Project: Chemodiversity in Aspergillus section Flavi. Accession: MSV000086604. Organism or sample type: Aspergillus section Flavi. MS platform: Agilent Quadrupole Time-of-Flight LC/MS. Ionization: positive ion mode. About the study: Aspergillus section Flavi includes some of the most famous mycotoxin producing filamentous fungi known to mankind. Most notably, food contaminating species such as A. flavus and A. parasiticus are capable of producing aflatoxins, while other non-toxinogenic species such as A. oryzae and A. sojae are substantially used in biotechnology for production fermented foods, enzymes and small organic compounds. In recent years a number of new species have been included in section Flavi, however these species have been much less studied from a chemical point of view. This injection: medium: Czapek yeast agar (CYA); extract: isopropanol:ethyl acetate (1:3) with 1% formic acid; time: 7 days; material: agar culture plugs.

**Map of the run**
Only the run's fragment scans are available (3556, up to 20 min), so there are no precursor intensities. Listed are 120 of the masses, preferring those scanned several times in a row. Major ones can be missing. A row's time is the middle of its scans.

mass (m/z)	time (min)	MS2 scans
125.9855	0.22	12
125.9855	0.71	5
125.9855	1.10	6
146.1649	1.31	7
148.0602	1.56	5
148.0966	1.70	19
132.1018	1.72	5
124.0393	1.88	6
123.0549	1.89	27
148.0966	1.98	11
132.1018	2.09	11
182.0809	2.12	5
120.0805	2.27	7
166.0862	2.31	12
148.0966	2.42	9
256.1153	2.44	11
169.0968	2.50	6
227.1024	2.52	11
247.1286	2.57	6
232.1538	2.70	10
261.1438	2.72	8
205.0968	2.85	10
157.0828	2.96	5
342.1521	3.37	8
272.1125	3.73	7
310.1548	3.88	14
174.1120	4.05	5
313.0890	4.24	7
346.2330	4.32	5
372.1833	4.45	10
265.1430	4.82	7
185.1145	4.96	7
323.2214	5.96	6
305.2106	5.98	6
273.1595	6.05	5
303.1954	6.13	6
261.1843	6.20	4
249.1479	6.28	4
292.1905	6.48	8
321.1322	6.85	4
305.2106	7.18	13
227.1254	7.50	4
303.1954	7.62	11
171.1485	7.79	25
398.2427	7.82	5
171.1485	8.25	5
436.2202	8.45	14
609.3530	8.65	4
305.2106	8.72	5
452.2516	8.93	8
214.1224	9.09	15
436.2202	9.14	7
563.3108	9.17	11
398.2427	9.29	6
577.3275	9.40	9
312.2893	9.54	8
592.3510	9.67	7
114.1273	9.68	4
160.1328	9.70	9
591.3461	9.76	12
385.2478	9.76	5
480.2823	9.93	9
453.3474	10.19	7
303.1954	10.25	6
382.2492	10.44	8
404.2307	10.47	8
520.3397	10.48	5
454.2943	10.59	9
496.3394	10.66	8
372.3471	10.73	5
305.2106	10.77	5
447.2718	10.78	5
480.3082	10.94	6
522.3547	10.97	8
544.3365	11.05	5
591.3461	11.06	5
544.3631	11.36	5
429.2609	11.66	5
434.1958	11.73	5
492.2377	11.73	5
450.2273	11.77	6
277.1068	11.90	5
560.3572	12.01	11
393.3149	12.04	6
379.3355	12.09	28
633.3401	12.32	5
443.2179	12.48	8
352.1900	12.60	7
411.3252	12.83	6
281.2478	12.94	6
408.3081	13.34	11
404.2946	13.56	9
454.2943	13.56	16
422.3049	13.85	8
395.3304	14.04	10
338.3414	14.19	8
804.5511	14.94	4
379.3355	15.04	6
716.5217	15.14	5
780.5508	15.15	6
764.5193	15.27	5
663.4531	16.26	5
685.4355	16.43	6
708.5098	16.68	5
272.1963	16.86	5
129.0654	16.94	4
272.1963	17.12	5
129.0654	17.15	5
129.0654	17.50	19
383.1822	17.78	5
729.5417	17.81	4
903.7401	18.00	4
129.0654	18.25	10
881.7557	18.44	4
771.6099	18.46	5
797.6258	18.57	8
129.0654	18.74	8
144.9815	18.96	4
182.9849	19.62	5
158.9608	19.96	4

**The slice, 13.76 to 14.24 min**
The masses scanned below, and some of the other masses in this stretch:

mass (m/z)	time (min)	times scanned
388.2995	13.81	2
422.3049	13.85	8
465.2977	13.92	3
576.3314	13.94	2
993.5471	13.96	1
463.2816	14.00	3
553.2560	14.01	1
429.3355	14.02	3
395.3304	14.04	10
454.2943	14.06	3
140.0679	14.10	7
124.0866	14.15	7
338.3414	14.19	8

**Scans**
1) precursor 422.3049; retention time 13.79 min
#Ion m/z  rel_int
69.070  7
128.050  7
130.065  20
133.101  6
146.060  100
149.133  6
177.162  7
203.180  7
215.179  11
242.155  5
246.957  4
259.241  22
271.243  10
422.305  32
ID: Likely formula C28H39NO2 ([M+H]+, ion C28H40NO2+).
Peak assignments:
- 69.070 C5H9+
- 128.050 C9H6N+
- 130.065 C9H8N+
- 133.101 C10H13+
- 146.060 C9H8NO+
- 149.133 C11H17+
- 215.179 C16H23+
- 259.241 C19H31+ (C9H9NO2 lost)
- 422.305 C28H40NO2+ (precursor)

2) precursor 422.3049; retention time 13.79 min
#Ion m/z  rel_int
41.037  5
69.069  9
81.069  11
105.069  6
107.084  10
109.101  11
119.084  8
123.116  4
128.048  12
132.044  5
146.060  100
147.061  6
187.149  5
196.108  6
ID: Ion formula C28H40NO2+; adduct and structure open.
Peak assignments:
- 69.069 C5H9+
- 81.069 C6H9+
- 105.069 C8H9+
- 109.101 C8H13+
- 119.084 C9H11+
- 123.116 C9H15+
- 128.048 C9H6N+
- 132.044 C8H6NO+
- 146.060 C9H8NO+

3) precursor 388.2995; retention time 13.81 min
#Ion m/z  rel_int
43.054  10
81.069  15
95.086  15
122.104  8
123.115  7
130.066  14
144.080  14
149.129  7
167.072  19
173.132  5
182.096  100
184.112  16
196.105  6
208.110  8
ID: Tentative composition C28H38N+.
Peak assignments:
- 43.054 C3H7+
- 81.069 C6H9+
- 95.086 C7H11+
- 130.066 C9H8N+
- 144.080 C10H10N+
- 167.072 C12H9N+•
- 173.132 C13H17+
- 182.096 C13H12N+
- 184.112 C13H14N+

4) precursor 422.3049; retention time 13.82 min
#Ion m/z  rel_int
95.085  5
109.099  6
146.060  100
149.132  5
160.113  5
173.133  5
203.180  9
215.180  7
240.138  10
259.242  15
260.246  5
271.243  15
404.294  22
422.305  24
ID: Likely formula C28H39NO2 ([M+H]+, ion C28H40NO2+).
Peak assignments:
- 95.085 C7H11+
- 146.060 C9H8NO+
- 149.132 C11H17+
- 160.113 C11H14N+
- 173.133 C13H17+
- 203.180 C15H23+
- 240.138 C16H18NO+ (C12H22O lost)
- 259.242 C19H31+ (C9H9NO2 lost)
- 404.294 C28H38NO+ (H2O lost)
- 422.305 C28H40NO2+ (precursor)

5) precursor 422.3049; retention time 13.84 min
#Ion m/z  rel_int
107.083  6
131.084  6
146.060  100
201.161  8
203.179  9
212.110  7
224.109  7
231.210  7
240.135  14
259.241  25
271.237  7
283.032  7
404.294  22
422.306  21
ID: Ion formula C28H40NO2+; adduct and structure open.
Peak assignments:
- 131.084 C10H11+
- 146.060 C9H8NO+
- 203.179 C15H23+
- 231.210 C17H27+ (C11H13NO2 lost)
- 259.241 C19H31+ (C9H9NO2 lost)
- 404.294 C28H38NO+ (H2O lost)
- 422.306 C28H40NO2+ (precursor)

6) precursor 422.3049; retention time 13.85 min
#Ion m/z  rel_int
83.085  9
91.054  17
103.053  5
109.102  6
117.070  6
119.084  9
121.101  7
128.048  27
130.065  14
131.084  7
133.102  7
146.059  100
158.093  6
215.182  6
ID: Ion formula C28H40NO2+; adduct and structure open.
Peak assignments:
- 83.085 C6H11+
- 91.054 C7H7+
- 117.070 C9H9+
- 121.101 C9H13+
- 130.065 C9H8N+
- 133.102 C10H13+
- 146.059 C9H8NO+

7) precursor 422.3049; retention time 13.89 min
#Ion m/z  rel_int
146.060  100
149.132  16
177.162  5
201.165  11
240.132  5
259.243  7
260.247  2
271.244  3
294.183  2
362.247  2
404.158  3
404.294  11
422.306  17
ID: Likely formula C28H39NO2 ([M+H]+, ion C28H40NO2+).
Peak assignments:
- 146.060 C9H8NO+
- 149.132 C11H17+
- 404.294 C28H38NO+ (H2O lost)
- 422.306 C28H40NO2+ (precursor)

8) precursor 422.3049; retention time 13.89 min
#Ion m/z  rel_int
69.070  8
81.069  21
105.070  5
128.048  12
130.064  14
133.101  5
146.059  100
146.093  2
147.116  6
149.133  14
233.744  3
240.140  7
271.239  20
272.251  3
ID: Tentative composition C28H40NO2+.
Peak assignments:
- 69.070 C5H9+
- 81.069 C6H9+
- 105.070 C8H9+
- 128.048 C9H6N+
- 130.064 C9H8N+
- 133.101 C10H13+
- 146.059 C9H8NO+
- 147.116 C11H15+
- 149.133 C11H17+

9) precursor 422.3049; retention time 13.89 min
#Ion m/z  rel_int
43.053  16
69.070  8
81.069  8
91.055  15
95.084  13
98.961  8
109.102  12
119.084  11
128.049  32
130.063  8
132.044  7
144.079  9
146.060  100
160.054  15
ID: Ion formula C28H40NO2+; adduct and structure open.
Peak assignments:
- 69.070 C5H9+
- 81.069 C6H9+
- 95.084 C7H11+
- 109.102 C8H13+
- 119.084 C9H11+
- 128.049 C9H6N+
- 132.044 C8H6NO+
- 146.060 C9H8NO+

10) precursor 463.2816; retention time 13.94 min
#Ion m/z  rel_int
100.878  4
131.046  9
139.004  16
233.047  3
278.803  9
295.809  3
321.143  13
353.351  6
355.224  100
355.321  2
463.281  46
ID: Tentative composition C28H40NaO4+.
Structure candidates for C28H40O4 [M+Na]+, most likely first:
- Jiangxienone, CC(C)C(C)C=CC(C)C1CCC2C(=CC(=O)OC3(C)CCC=CC3=O)C(=O)CCC21C 0.39
- none of these 0.61
Peak assignments:
- 131.046 C7H8NaO+
- 463.281 C28H40NaO4+ (precursor)

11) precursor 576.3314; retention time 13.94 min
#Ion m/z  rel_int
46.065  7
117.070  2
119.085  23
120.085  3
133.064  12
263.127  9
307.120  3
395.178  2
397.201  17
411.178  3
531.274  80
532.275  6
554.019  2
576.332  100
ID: Neutral losses: C2H7N to 531.274. Fragments with one fitting formula: 119.085 C9H11+, 46.065 C2H8N+.

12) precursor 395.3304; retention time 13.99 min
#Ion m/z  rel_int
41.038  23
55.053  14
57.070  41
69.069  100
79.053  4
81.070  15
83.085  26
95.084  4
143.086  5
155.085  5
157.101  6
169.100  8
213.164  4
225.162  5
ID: Likely formula C28H42O ([M+H]+, ion C28H43O+).
Peak assignments:
- 41.038 C3H5+
- 55.053 C4H7+
- 57.070 C4H9+
- 69.069 C5H9+
- 79.053 C6H7+
- 81.070 C6H9+
- 83.085 C6H11+
- 95.084 C7H11+
- 143.086 C11H11+
- 155.085 C12H11+
- 157.101 C12H13+
- 169.100 C13H13+

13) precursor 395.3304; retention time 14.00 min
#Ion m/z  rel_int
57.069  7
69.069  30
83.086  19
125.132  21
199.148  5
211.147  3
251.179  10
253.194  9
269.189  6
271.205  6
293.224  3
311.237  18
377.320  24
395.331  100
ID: Ion formula C28H43O+; adduct and structure open. Likely class: Steroids and steroid derivatives.
Peak assignments:
- 57.069 C4H9+
- 69.069 C5H9+
- 83.086 C6H11+
- 125.132 C9H17+
- 199.148 C15H19+ (C13H24O lost)
- 211.147 C16H19+ (C12H24O lost)
- 251.179 C19H23+ (C9H20O lost)
- 253.194 C19H25+ (C9H18O lost)
- 269.189 C19H25O+ (C9H18 lost)
- 271.205 C19H27O+ (C9H16 lost)
- 311.237 C22H31O+ (C6H12 lost)
- 377.320 C28H41+ (H2O lost)
- 395.331 C28H43O+ (precursor)

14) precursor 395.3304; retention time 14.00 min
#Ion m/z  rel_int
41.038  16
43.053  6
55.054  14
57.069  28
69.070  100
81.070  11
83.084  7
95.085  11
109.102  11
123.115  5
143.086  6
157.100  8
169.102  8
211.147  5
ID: Likely formula C28H42O ([M+H]+, ion C28H43O+).
Peak assignments:
- 41.038 C3H5+
- 55.054 C4H7+
- 57.069 C4H9+
- 69.070 C5H9+
- 81.070 C6H9+
- 95.085 C7H11+
- 109.102 C8H13+
- 143.086 C11H11+
- 157.100 C12H13+
- 169.102 C13H13+
- 211.147 C16H19+ (C12H24O lost)

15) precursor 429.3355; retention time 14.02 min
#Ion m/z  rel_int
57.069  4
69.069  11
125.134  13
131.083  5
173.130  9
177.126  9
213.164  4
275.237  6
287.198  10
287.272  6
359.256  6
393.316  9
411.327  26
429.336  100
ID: Ion formula C28H45O3+; adduct and structure open.

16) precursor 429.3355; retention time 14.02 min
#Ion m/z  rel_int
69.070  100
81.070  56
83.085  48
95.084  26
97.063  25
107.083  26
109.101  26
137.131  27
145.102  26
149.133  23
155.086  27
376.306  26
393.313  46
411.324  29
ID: Ion formula C28H45O3+; adduct and structure open.
Peak assignments:
- 69.070 C5H9+
- 81.070 C6H9+
- 83.085 C6H11+
- 95.084 C7H11+
- 109.101 C8H13+
- 137.131 C10H17+
- 145.102 C11H13+
- 149.133 C11H17+
- 155.086 C12H11+
- 393.313 C28H41O+ (2 H2O lost)
- 411.324 C28H43O2+ (H2O lost)

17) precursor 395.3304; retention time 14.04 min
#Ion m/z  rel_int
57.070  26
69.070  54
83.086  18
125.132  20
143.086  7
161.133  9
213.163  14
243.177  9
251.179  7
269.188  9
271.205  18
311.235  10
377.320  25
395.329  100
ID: Ion formula C28H43O+; adduct and structure open. Likely class: Steroids and steroid derivatives.
Peak assignments:
- 57.070 C4H9+
- 69.070 C5H9+
- 83.086 C6H11+
- 125.132 C9H17+
- 143.086 C11H11+
- 161.133 C12H17+
- 213.163 C16H21+ (C12H22O lost)
- 251.179 C19H23+ (C9H20O lost)
- 271.205 C19H27O+ (C9H16 lost)
- 377.320 C28H41+ (H2O lost)
- 395.329 C28H43O+ (precursor)

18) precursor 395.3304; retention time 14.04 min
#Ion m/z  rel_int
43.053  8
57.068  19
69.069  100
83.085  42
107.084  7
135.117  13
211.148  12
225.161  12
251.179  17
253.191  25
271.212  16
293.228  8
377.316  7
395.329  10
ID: Likely formula C28H42O ([M+H]+, ion C28H43O+). This scan alone may not settle the call.
Structure candidates, most likely first:
- CC(C)C(C)C=CC(C)C1CC=C2C3=C(CCC21C)C1(C)CCC(O)CC1=CC3 as [M+H]+ 0.26
- Cc1c2c(cc3c1CCC1(C)C3CCC1C(C)C=CC(C)C(C)C)CC(O)CC2 as [M+H]+ 0.07
- Cerevisterol, CC(C)C(C)C=CC(C)C1CCC2C3=CC(O)C4(O)CC(O)CCC4(C)C3CCC21C as [M+H-2H2O]+ 0.04
- none of these 0.63
Peak assignments:
- 69.069 C5H9+
- 83.085 C6H11+
- 135.117 C10H15+
- 211.148 C16H19+ (C12H24O lost)
- 251.179 C19H23+ (C9H20O lost)
- 395.329 C28H43O+ (precursor)

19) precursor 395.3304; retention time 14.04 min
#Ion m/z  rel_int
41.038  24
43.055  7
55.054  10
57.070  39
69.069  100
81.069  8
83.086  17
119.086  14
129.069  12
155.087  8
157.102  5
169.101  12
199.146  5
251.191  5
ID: Likely formula C28H42O ([M+H]+, ion C28H43O+).
Peak assignments:
- 41.038 C3H5+
- 43.055 C3H7+
- 55.054 C4H7+
- 57.070 C4H9+
- 69.069 C5H9+
- 81.069 C6H9+
- 83.086 C6H11+
- 119.086 C9H11+
- 129.069 C10H9+
- 169.101 C13H13+

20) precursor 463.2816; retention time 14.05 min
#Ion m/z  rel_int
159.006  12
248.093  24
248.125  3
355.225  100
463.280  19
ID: Tentative composition C28H40NaO4+. This scan alone may not settle the call.
Structure candidates for C28H40O4 [M+Na]+, most likely first:
- Jiangxienone, CC(C)C(C)C=CC(C)C1CCC2C(=CC(=O)OC3(C)CCC=CC3=O)C(=O)CCC21C 0.31
- none of these 0.69
Peak assignments:
- 159.006 C7H4NaO3+
- 355.225 C23H31O3+ (C5H9NaO lost)
- 463.280 C28H40NaO4+ (precursor)

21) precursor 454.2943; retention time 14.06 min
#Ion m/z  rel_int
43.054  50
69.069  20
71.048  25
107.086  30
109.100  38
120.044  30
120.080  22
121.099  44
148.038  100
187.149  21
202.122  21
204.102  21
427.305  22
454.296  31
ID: Tentative composition C28H40NO4+.
Peak assignments:
- 43.054 C3H7+
- 69.069 C5H9+
- 107.086 C8H11+
- 120.044 C7H6NO+
- 120.080 C8H10N+
- 148.038 C8H6NO2+
- 202.122 C13H16NO+
- 204.102 C12H14NO2+
- 454.296 C28H40NO4+ (precursor)

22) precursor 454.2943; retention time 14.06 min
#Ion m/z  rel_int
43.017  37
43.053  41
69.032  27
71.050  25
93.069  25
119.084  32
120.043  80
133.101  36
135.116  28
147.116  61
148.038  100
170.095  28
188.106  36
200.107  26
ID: Tentative composition C28H40NO4+.
Peak assignments:
- 69.032 C4H5O+
- 93.069 C7H9+
- 133.101 C10H13+
- 135.116 C10H15+
- 147.116 C11H15+
- 170.095 C12H12N+
- 188.106 C12H14NO+
- 200.107 C13H14NO+

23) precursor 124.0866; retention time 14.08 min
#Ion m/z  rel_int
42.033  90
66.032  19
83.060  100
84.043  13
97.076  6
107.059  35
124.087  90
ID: Ion formula C6H10N3+; adduct and structure open.
Peak assignments:
- 42.033 C2H4N+ (C4H6N2 lost)
- 83.060 C4H7N2+ (C2H3N lost)
- 97.076 C5H9N2+ (HCN lost)
- 124.087 C6H10N3+ (precursor)

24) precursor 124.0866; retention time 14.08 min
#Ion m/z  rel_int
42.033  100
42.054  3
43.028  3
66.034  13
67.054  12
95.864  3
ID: Likely formula C6H9N3 ([M+H]+, ion C6H10N3+). This scan alone may not settle the call.
Structure candidates for C6H9N3 [M+H]+, most likely first:
- 2,4,6-trimethyl-1,3,5-triazine, Cc1nc(C)nc(C)n1 0.14
- Cyanomethine, Cc1cc(N)nc(C)n1 0.08
- 2,5-dimethylpyrimidin-4-amine, Cc1ncc(C)c(N)n1 0.03
- none of these 0.75
Peak assignments:
- 42.033 C2H4N+ (C4H6N2 lost)
- 66.034 C4H4N+ (C2H6N2 lost)
- 67.054 C5H7+ (CH3N3 lost)

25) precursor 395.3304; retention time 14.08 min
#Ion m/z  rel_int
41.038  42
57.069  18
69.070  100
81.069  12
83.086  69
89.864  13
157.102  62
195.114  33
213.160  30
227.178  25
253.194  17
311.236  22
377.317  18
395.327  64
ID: Fragments with one fitting formula: 83.086 C6H11+, 81.069 C6H9+, 69.070 C5H9+, 57.069 C4H9+, 41.038 C3H5+.

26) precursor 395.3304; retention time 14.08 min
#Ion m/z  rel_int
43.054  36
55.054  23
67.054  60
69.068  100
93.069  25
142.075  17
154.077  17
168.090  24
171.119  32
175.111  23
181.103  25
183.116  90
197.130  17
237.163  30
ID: Ion formula C28H43O+; adduct and structure open. Likely class: Steroids and steroid derivatives. This scan alone may not settle the call.
Structure candidates, most likely first:
- dehydroergosterol, CC(C)C(C)C=CC(C)C1CCC2C3=CC=C4CC(O)CCC4(C)C3=CCC21C as [M+H]+ 0.22
- Cerevisterol, CC(C)C(C)C=CC(C)C1CCC2C3=CC(O)C4(O)CC(O)CCC4(C)C3CCC21C as [M+H-2H2O]+ 0.05
- 5,6-Epoxyergosterol, CC(C)C(C)C=CC(C)C1CCC2C3=CC4OC45CC(O)CCC5(C)C3CCC21C as [M+H-H2O]+ 0.05
- CC(C)C(C)C=CC(C)C1CCC2C3=C(C(O)CC21C)C1(C)CCC(O)CC1=CC3 as [M+H-H2O]+ 0.04
- none of these 0.64
Peak assignments:
- 43.054 C3H7+
- 55.054 C4H7+
- 67.054 C5H7+
- 93.069 C7H9+
- 154.077 C12H10+•
- 175.111 C12H15O+
- 183.116 C14H15+
- 237.163 C18H21+ (C10H22O lost)

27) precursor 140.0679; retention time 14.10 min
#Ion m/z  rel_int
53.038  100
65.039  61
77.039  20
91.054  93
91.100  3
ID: Likely formula C5H11NO2 ([M+Na]+, ion C5H11NNaO2+). This scan alone may not settle the call.
Structure candidates for C5H11NO2 [M+Na]+, most likely first:
- VALINE, CC(C)C(N)C(=O)O 0.35
- Isovaline, CCC(C)(N)C(=O)O 0.09
- CNC(C)(C)C(=O)O 0.04
- none of these 0.52
Peak assignments:
- 53.038 C4H5+
- 65.039 C5H5+

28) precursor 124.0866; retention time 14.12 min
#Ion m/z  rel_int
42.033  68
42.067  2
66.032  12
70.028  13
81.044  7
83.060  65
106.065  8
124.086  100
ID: Ion formula C6H10N3+; adduct and structure open.
Peak assignments:
- 42.033 C2H4N+ (C4H6N2 lost)
- 81.044 C4H5N2+ (C2H5N lost)
- 83.060 C4H7N2+ (C2H3N lost)
- 124.086 C6H10N3+ (precursor)

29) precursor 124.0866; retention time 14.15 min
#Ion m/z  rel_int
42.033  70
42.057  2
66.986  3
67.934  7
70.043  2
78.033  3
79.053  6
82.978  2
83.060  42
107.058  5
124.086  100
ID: Ion formula C6H10N3+; adduct and structure open.
Peak assignments:
- 42.033 C2H4N+ (C4H6N2 lost)
- 78.033 C5H4N+ (CH6N2 lost)
- 83.060 C4H7N2+ (C2H3N lost)
- 124.086 C6H10N3+ (precursor)

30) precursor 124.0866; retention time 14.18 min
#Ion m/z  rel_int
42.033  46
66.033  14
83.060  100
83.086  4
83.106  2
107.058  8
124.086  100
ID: Ion formula C6H10N3+; adduct and structure open.
Peak assignments:
- 66.033 C4H4N+ (C2H6N2 lost)
- 83.060 C4H7N2+ (C2H3N lost)
- 124.086 C6H10N3+ (precursor)

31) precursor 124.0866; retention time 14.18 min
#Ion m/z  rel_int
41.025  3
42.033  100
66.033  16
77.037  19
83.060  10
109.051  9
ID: Likely formula C6H9N3 ([M+H]+, ion C6H10N3+).
Structure candidates for C6H9N3 [M+H]+, most likely first:
- 2,4,6-trimethyl-1,3,5-triazine, Cc1nc(C)nc(C)n1 0.31
- none of these 0.69
Peak assignments:
- 42.033 C2H4N+ (C4H6N2 lost)
- 66.033 C4H4N+ (C2H6N2 lost)
- 83.060 C4H7N2+ (C2H3N lost)

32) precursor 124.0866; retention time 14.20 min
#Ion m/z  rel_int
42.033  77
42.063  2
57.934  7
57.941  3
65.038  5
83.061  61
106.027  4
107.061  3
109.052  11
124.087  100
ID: Ion formula C6H10N3+; adduct and structure open.
Peak assignments:
- 42.033 C2H4N+ (C4H6N2 lost)
- 65.038 C5H5+ (CH5N3 lost)
- 83.061 C4H7N2+ (C2H3N lost)
- 124.087 C6H10N3+ (precursor)

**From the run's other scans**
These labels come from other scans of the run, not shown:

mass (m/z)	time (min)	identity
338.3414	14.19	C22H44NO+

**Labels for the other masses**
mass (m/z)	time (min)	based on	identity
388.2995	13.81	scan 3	tentatively C28H38N+
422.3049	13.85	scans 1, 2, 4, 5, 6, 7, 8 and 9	probably C28H39NO2 [M+H]+
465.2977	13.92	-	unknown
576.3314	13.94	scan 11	unknown
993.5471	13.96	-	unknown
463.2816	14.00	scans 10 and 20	tentatively C28H40NaO4+
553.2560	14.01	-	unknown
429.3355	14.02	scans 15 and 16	probably C28H45O3+
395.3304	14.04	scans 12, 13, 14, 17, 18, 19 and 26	probably C28H42O [M+H]+
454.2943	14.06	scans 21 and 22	tentatively C28H40NO4+
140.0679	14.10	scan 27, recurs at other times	probably C5H11NO2 [M+Na]+ (perhaps background, or a peak's tail)
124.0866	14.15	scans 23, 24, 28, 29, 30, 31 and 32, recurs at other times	probably C6H9N3 [M+H]+ (perhaps background, or a peak's tail)